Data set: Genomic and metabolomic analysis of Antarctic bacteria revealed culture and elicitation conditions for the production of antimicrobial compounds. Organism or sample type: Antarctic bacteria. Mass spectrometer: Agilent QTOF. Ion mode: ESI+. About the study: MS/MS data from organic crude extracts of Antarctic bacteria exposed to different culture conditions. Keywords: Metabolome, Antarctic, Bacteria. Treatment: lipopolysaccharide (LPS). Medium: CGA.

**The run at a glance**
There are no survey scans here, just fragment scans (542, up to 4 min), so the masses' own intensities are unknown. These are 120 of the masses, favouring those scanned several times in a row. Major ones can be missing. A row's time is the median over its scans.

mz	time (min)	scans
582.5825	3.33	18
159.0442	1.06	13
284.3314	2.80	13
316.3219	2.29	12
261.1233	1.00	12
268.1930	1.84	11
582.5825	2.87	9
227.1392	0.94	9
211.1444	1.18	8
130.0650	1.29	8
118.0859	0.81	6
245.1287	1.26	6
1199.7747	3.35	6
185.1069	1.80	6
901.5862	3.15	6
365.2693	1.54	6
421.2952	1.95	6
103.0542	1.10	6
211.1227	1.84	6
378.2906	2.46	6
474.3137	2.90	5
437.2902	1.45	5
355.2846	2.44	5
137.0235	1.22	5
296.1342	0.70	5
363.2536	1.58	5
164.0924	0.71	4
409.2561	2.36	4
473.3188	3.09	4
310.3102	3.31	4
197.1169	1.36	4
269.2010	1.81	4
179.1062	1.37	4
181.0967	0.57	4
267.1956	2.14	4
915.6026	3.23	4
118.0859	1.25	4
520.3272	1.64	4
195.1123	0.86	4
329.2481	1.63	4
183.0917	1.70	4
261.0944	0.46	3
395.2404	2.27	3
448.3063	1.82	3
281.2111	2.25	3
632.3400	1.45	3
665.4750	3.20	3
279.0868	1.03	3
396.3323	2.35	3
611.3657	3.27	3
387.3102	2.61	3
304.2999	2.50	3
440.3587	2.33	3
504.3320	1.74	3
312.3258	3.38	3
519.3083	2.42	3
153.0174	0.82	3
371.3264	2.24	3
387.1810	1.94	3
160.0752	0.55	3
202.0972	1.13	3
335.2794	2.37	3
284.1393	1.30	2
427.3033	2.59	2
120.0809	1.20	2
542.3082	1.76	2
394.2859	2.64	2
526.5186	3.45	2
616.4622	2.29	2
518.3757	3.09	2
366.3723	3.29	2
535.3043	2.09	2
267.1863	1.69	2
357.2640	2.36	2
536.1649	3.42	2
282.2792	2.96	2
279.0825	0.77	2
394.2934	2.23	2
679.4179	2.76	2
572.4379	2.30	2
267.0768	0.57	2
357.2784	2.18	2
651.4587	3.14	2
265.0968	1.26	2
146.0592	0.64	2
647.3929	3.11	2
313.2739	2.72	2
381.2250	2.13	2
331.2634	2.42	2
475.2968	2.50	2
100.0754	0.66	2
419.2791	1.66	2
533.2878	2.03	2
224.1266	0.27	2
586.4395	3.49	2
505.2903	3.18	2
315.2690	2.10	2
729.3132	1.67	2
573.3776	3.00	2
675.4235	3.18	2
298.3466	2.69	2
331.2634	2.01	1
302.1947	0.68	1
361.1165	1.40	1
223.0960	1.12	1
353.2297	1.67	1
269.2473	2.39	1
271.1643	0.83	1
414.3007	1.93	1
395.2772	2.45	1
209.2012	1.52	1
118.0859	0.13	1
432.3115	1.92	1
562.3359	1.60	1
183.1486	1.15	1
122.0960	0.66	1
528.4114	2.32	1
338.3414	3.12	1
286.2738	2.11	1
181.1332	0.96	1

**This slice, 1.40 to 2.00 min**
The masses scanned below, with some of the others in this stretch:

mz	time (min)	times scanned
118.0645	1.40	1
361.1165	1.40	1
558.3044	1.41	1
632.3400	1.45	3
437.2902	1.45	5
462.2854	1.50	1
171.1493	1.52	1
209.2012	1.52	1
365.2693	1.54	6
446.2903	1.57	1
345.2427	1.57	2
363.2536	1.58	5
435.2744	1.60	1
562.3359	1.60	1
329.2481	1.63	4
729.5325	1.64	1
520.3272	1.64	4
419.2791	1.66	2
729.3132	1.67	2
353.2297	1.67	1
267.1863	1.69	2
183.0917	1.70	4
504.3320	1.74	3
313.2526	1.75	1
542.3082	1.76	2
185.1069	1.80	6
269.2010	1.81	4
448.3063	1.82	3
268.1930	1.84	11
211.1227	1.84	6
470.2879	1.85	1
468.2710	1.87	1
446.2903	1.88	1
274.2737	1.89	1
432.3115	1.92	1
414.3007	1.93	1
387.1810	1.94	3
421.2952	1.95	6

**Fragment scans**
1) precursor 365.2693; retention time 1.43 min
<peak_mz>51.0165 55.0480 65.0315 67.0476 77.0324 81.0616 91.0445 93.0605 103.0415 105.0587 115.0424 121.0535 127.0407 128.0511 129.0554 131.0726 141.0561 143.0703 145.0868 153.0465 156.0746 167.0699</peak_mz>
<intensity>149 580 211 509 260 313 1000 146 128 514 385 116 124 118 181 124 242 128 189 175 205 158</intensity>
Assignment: The ion is C22H37O4+. A better scan would help confirm this. Some main peaks are unassigned, so the spectrum may be mixed.

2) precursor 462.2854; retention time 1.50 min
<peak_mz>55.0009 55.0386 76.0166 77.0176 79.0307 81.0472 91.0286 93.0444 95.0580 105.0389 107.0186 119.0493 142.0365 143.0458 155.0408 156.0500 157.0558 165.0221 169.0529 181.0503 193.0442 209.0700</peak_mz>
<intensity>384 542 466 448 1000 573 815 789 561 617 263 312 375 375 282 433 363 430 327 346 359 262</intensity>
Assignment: Best ion formula, uncertain: C26H40NO6+. A better scan would help confirm this. Some main peaks are unassigned, so the spectrum may be mixed.

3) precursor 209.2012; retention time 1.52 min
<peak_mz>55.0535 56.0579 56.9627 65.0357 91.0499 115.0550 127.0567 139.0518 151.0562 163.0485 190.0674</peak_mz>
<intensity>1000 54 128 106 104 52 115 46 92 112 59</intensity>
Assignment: The ion is C13H25N2+. A better scan would help confirm this. (p = 0.97).
Peak assignments:
  55.0535 C4H7+

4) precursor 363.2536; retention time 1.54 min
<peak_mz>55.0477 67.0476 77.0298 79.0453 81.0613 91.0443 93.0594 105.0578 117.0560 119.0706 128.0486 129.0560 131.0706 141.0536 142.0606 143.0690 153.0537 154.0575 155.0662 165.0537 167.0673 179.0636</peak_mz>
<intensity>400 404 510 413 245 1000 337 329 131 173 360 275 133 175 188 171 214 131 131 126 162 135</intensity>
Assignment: The ion is C22H35O4+. A better scan would help confirm this. Some main peaks are unassigned, so the spectrum may be mixed.

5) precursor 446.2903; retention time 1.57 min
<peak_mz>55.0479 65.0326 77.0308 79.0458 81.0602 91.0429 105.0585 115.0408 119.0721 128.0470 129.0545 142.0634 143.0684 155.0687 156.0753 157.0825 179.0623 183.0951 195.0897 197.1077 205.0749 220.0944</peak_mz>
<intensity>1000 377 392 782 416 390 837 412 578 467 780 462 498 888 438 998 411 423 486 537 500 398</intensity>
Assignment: Best ion formula, uncertain: C26H40NO5+. A better scan would help confirm this. (p = 0.80).
Peak assignments:
  129.0545 C6H9O3+
  142.0634 C10H8N+
  143.0684 C7H11O3+
  155.0687 C8H11O3+
  220.0944 C12H14NO3+

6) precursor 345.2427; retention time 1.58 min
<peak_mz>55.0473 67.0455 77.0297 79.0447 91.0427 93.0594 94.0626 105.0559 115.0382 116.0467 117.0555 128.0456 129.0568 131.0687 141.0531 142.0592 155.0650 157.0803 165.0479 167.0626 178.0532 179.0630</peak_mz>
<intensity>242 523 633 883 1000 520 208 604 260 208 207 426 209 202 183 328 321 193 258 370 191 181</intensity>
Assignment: Best ion formula, uncertain: C22H33O3+. A better scan would help confirm this. Some main peaks are unassigned, so the spectrum may be mixed.

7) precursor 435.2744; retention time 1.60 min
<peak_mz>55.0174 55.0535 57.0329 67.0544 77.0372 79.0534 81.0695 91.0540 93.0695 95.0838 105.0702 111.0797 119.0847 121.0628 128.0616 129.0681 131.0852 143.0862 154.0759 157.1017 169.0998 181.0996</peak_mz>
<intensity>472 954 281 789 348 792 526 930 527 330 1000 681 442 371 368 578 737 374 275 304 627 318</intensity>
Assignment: Low-mass fragments fit 131.0852 C10H11+, 105.0702 C8H9+, 67.0544 C5H7+, 57.0329 C3H5O+, 55.0535 C4H7+, 55.0174 C3H3O+. Tentative formulas, best first: C25H39O6+ 0.34.

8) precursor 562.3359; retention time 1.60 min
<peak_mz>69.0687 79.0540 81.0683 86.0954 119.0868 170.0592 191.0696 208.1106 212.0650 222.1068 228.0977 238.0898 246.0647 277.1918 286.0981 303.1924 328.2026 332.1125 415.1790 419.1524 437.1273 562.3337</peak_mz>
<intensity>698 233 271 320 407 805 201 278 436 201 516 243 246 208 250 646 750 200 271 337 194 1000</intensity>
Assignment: Low-mass fragments fit 86.0954 C5H12N+, 69.0687 C5H9+.

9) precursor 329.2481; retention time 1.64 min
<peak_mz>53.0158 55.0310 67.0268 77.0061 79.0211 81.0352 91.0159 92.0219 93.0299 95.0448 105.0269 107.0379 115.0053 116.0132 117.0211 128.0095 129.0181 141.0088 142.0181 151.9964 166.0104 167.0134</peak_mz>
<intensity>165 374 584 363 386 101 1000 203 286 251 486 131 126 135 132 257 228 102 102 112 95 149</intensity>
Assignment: The ion is C22H33O2+. A better scan would help confirm this. Some main peaks are unassigned, so the spectrum may be mixed.

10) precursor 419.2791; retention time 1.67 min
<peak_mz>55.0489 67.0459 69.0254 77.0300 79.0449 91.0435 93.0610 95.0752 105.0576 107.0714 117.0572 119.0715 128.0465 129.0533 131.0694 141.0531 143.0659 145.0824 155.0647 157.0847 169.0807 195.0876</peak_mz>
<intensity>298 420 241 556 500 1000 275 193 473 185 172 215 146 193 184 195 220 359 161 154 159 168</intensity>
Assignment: The ion is C25H39O5+. A better scan would help confirm this. Some main peaks are unassigned, so the spectrum may be mixed.

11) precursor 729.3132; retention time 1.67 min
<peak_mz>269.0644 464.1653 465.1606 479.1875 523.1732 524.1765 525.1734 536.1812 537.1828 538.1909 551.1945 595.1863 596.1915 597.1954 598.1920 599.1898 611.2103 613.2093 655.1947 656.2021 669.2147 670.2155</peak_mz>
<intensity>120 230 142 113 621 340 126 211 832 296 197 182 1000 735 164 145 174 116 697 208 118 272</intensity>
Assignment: Best ion formula, uncertain: C34H45N6O12+. A better scan would help confirm this. (p = 0.57).
Peak assignments:
  595.1863 C30H31N2O11+
  599.1898 C29H31N2O12+
  613.2093 C29H33N4O11+
Structure candidates for C34H44N6O12 [M+H]+, most likely first:
  0.26 Cc1c2oc3c(C)ccc(C(=O)NC(C(=O)NC(C(=O)O)C(C)C)C(C)O)c3nc-2c(C(=O)NC(C(=O)NC(C(=O)O)C(C)C)C(C)O)c(N)c1=O
  0.74 not listed

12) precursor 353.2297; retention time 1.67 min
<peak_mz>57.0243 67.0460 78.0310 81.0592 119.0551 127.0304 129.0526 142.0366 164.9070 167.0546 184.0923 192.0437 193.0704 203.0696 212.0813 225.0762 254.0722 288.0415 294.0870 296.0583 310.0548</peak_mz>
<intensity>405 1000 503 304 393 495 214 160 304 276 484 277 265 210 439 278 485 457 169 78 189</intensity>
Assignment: Best ion formula, uncertain: C20H33O5+. A better scan would help confirm this. Some main peaks are unassigned, so the spectrum may be mixed.

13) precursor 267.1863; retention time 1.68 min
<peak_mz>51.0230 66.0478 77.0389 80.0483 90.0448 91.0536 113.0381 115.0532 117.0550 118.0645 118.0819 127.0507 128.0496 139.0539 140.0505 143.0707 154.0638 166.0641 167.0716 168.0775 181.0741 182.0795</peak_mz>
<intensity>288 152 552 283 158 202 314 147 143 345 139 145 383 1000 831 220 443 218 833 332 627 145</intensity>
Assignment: Likely calcium adduct ion: CaC14H29NO+. (p = 0.55)

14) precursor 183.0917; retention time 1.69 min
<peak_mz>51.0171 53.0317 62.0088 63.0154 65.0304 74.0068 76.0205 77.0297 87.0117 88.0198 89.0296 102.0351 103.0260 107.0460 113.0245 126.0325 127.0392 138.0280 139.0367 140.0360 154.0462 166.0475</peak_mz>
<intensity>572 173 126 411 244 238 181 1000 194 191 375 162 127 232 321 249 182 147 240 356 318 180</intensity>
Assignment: The ion is C12H11N2+. A better scan would help confirm this. Some main peaks are unassigned, so the spectrum may be mixed.

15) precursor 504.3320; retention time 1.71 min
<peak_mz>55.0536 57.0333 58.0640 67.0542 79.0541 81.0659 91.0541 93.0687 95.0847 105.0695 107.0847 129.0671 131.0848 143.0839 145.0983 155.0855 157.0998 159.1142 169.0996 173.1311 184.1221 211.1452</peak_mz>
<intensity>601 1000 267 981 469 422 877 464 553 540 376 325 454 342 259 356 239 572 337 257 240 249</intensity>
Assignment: Best ion formula, uncertain: C29H46NO6+. (p = 0.64).
Peak assignments:
  55.0536 C4H7+
  57.0333 C3H5O+
  58.0640 C3H8N+
  67.0542 C5H7+
  79.0541 C6H7+
  91.0541 C7H7+
  93.0687 C7H9+
  95.0847 C7H11+
  105.0695 C8H9+
  107.0847 C8H11+
  131.0848 C10H11+
  143.0839 C11H11+
  155.0855 C12H11+
  157.0998 C12H13+
  169.0996 C13H13+
  173.1311 C13H17+

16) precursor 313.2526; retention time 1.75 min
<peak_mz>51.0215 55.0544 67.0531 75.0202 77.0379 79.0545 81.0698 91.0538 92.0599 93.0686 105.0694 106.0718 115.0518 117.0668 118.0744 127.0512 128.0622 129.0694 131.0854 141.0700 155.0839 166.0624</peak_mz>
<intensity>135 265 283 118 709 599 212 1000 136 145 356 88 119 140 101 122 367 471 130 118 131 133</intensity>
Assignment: Likely formula C22H32O ([M+H]+, ion C22H33O+). (p = 0.83).
Peak assignments:
  51.0215 C4H3+
  55.0544 C4H7+
  67.0531 C5H7+
  77.0379 C6H5+
  79.0545 C6H7+
  81.0698 C6H9+
  91.0538 C7H7+
  93.0686 C7H9+
  105.0694 C8H9+
  129.0694 C10H9+
  131.0854 C10H11+
  141.0700 C11H9+
  155.0839 C12H11+

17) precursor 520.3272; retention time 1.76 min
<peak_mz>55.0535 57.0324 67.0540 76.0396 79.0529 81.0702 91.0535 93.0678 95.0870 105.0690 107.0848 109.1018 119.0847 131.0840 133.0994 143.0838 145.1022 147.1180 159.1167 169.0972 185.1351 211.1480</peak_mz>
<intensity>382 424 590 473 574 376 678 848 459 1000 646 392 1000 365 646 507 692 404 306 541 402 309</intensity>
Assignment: The ion is C29H46NO7+. A better scan would help confirm this. (p = 0.92).
Peak assignments:
  55.0535 C4H7+
  57.0324 C3H5O+
  67.0540 C5H7+
  76.0396 C2H6NO2+
  79.0529 C6H7+
  81.0702 C6H9+
  91.0535 C7H7+
  105.0690 C8H9+
  107.0848 C8H11+
  109.1018 C8H13+
  119.0847 C9H11+
  131.0840 C10H11+
  133.0994 C10H13+
  143.0838 C11H11+
  145.1022 C11H13+
  147.1180 C11H15+
  159.1167 C12H15+
  211.1480 C16H19+

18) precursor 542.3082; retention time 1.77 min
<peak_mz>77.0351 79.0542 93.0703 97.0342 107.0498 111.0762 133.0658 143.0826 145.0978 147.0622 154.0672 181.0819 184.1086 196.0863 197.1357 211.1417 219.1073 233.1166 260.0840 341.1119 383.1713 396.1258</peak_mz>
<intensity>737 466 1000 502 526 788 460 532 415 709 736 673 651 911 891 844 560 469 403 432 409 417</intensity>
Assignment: Likely formula C29H45NO7 ([M+Na]+, ion C29H45NNaO7+). Another ion of the same compound would help confirm this. (p = 0.85).
Peak assignments:
  79.0542 C6H7+
  93.0703 C7H9+
  107.0498 C7H7O+
  111.0762 C5H12NaO+
  133.0658 C9H9O+
  181.0819 C8H14NaO3+
  184.1086 C11H15NNa+
  233.1166 C14H17O3+

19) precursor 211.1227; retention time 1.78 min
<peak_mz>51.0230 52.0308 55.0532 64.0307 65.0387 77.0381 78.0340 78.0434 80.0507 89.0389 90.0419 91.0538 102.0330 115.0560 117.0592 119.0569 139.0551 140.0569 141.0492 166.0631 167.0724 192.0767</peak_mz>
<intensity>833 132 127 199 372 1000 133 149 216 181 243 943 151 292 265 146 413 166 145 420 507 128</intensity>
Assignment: Likely formula C14H14N2 ([M+H]+, ion C14H15N2+). (p = 0.86).
Peak assignments:
  51.0230 C4H3+
  55.0532 C4H7+
  65.0387 C5H5+
  77.0381 C6H5+
  78.0340 C5H4N+
  80.0507 C5H6N+
  89.0389 C7H5+
  91.0538 C7H7+
  102.0330 C7H4N+
  139.0551 C11H7+ (loss of C3H8N2)
  166.0631 C12H8N+ (loss of C2H7N)
Structure candidates for C14H14N2 [M+H]+, most likely first:
  0.07 N,N-diphenylaziridin-1-amine, c1ccc(N(c2ccccc2)N2CC2)cc1
  0.05 2-ethenyl-1,1-diphenylhydrazine, C=CNN(c1ccccc1)c1ccccc1
  0.88 not listed

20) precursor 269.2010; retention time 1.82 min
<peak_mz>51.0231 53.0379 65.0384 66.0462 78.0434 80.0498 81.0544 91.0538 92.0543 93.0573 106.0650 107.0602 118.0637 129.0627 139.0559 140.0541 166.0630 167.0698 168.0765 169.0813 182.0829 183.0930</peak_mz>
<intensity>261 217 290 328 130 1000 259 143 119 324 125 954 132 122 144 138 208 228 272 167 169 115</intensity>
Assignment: Likely 6PPD, CC(C)CC(C)Nc1ccc(Nc2ccccc2)cc1 (C18H24N2, [M+H]+). (p = 0.86). Class: Organonitrogen compounds.
Peak assignments:
  51.0231 C4H3+
  53.0379 C4H5+
  65.0384 C5H5+
  80.0498 C5H6N+
  91.0538 C7H7+
  106.0650 C7H8N+
  107.0602 C6H7N2+
  118.0637 C8H8N+
Structure candidates for C18H24N2 [M+H]+, most likely first:
  0.86 6PPD, CC(C)CC(C)Nc1ccc(Nc2ccccc2)cc1
  0.04 4-N-hexan-2-yl-1-N-phenylbenzene-1,4-diamine, CCCCC(C)Nc1ccc(Nc2ccccc2)cc1
  0.10 not listed

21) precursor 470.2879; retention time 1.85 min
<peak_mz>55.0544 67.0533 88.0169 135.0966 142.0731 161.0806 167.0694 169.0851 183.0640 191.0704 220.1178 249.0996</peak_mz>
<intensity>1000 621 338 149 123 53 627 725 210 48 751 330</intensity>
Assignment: Tentative formulas, best first: C28H40NO5+ 0.64. If right, neutral C28H39NO5, [M+H]+. If C28H40NO5+: assigned ions: 220.1178 C9H18NO5+, 191.0704 C11H11O3+, 183.0640 C9H11O4+, 169.0851 C9H13O3+, 167.0694 C9H11O3+, 161.0806 C7H13O4+, 67.0533 C5H7+, 55.0544 C4H7+.

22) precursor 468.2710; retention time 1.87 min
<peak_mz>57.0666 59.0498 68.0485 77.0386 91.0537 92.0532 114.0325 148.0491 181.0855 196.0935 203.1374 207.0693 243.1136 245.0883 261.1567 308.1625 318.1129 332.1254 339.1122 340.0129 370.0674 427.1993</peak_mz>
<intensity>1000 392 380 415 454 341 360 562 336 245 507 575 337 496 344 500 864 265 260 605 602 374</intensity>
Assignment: Best ion formula, uncertain: C26H39NNaO5+. Another ion of the same compound would help confirm this. (p = 0.78).
Peak assignments:
  59.0498 C3H7O+
  77.0386 C6H5+
  91.0537 C7H7+
  181.0855 C10H13O3+
  196.0935 C8H15NNaO3+
  308.1625 C18H23NNaO2+

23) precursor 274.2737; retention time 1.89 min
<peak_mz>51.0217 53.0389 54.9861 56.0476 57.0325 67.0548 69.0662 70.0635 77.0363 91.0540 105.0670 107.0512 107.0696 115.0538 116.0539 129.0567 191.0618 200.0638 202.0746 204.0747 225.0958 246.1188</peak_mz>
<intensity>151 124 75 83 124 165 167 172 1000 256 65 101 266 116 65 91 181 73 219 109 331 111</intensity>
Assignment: The ion is C16H36NO2+. A better scan would help confirm this. Some main peaks are unassigned, so the spectrum may be mixed.

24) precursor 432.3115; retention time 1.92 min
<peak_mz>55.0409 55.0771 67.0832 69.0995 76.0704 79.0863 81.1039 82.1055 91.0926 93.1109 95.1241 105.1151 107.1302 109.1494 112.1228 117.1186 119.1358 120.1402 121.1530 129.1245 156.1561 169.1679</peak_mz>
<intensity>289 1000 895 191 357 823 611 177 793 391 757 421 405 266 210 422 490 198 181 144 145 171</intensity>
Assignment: Best ion formula, uncertain: C26H42NO4+. A better scan would help confirm this. Some main peaks are unassigned, so the spectrum may be mixed.

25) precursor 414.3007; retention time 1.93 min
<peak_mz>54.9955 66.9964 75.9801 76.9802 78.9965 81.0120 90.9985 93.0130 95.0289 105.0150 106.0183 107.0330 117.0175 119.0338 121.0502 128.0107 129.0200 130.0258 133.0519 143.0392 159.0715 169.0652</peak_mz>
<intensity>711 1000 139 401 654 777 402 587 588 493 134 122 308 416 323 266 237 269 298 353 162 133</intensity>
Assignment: Best ion formula, uncertain: C26H40NO3+. A better scan would help confirm this. Some main peaks are unassigned, so the spectrum may be mixed.

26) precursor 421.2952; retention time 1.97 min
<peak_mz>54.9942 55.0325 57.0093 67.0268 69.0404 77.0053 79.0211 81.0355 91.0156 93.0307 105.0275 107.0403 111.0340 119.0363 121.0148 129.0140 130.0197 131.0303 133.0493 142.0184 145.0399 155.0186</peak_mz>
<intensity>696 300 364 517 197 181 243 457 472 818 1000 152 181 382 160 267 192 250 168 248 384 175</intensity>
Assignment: Best ion formula, uncertain: C25H41O5+. A better scan would help confirm this. Some main peaks are unassigned, so the spectrum may be mixed.

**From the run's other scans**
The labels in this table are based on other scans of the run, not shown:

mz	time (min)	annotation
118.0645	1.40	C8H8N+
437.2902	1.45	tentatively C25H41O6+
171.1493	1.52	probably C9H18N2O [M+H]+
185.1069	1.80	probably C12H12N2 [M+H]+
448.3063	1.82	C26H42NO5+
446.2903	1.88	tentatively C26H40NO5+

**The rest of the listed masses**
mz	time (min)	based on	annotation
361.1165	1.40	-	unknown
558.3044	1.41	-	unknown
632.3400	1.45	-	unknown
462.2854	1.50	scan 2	tentatively C26H40NO6+ (the spectrum may be mixed)
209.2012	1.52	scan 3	probably C13H25N2+
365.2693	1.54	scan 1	probably C22H37O4+ (the spectrum may be mixed)
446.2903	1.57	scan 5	tentatively C26H40NO5+
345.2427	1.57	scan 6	tentatively C22H33O3+ (the spectrum may be mixed)
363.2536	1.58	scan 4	probably C22H35O4+ (the spectrum may be mixed)
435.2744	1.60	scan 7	unknown
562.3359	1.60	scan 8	unknown
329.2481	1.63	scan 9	probably C22H33O2+ (the spectrum may be mixed)
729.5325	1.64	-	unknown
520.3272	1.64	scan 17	probably C29H46NO7+
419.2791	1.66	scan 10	probably C25H39O5+ (the spectrum may be mixed)
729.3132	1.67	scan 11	tentatively C34H45N6O12+
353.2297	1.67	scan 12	tentatively C20H33O5+ (the spectrum may be mixed)
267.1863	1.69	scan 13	probably a calcium adduct ion
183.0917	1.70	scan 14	probably C12H11N2+ (the spectrum may be mixed)
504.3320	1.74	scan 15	tentatively C29H46NO6+
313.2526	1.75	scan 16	probably C22H32O [M+H]+
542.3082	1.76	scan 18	probably C29H45NO7 [M+Na]+
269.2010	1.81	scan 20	likely 6PPD, C18H24N2 [M+H]+, usually a lab contaminant
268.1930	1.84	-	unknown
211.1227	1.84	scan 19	probably C14H14N2 [M+H]+
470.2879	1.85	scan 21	unknown
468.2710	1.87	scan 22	tentatively C26H39NNaO5+
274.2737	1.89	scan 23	probably C16H36NO2+ (the spectrum may be mixed)
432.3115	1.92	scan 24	tentatively C26H42NO4+ (the spectrum may be mixed)
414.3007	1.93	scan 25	tentatively C26H40NO3+ (the spectrum may be mixed)
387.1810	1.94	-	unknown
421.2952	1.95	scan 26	tentatively C25H41O5+ (the spectrum may be mixed)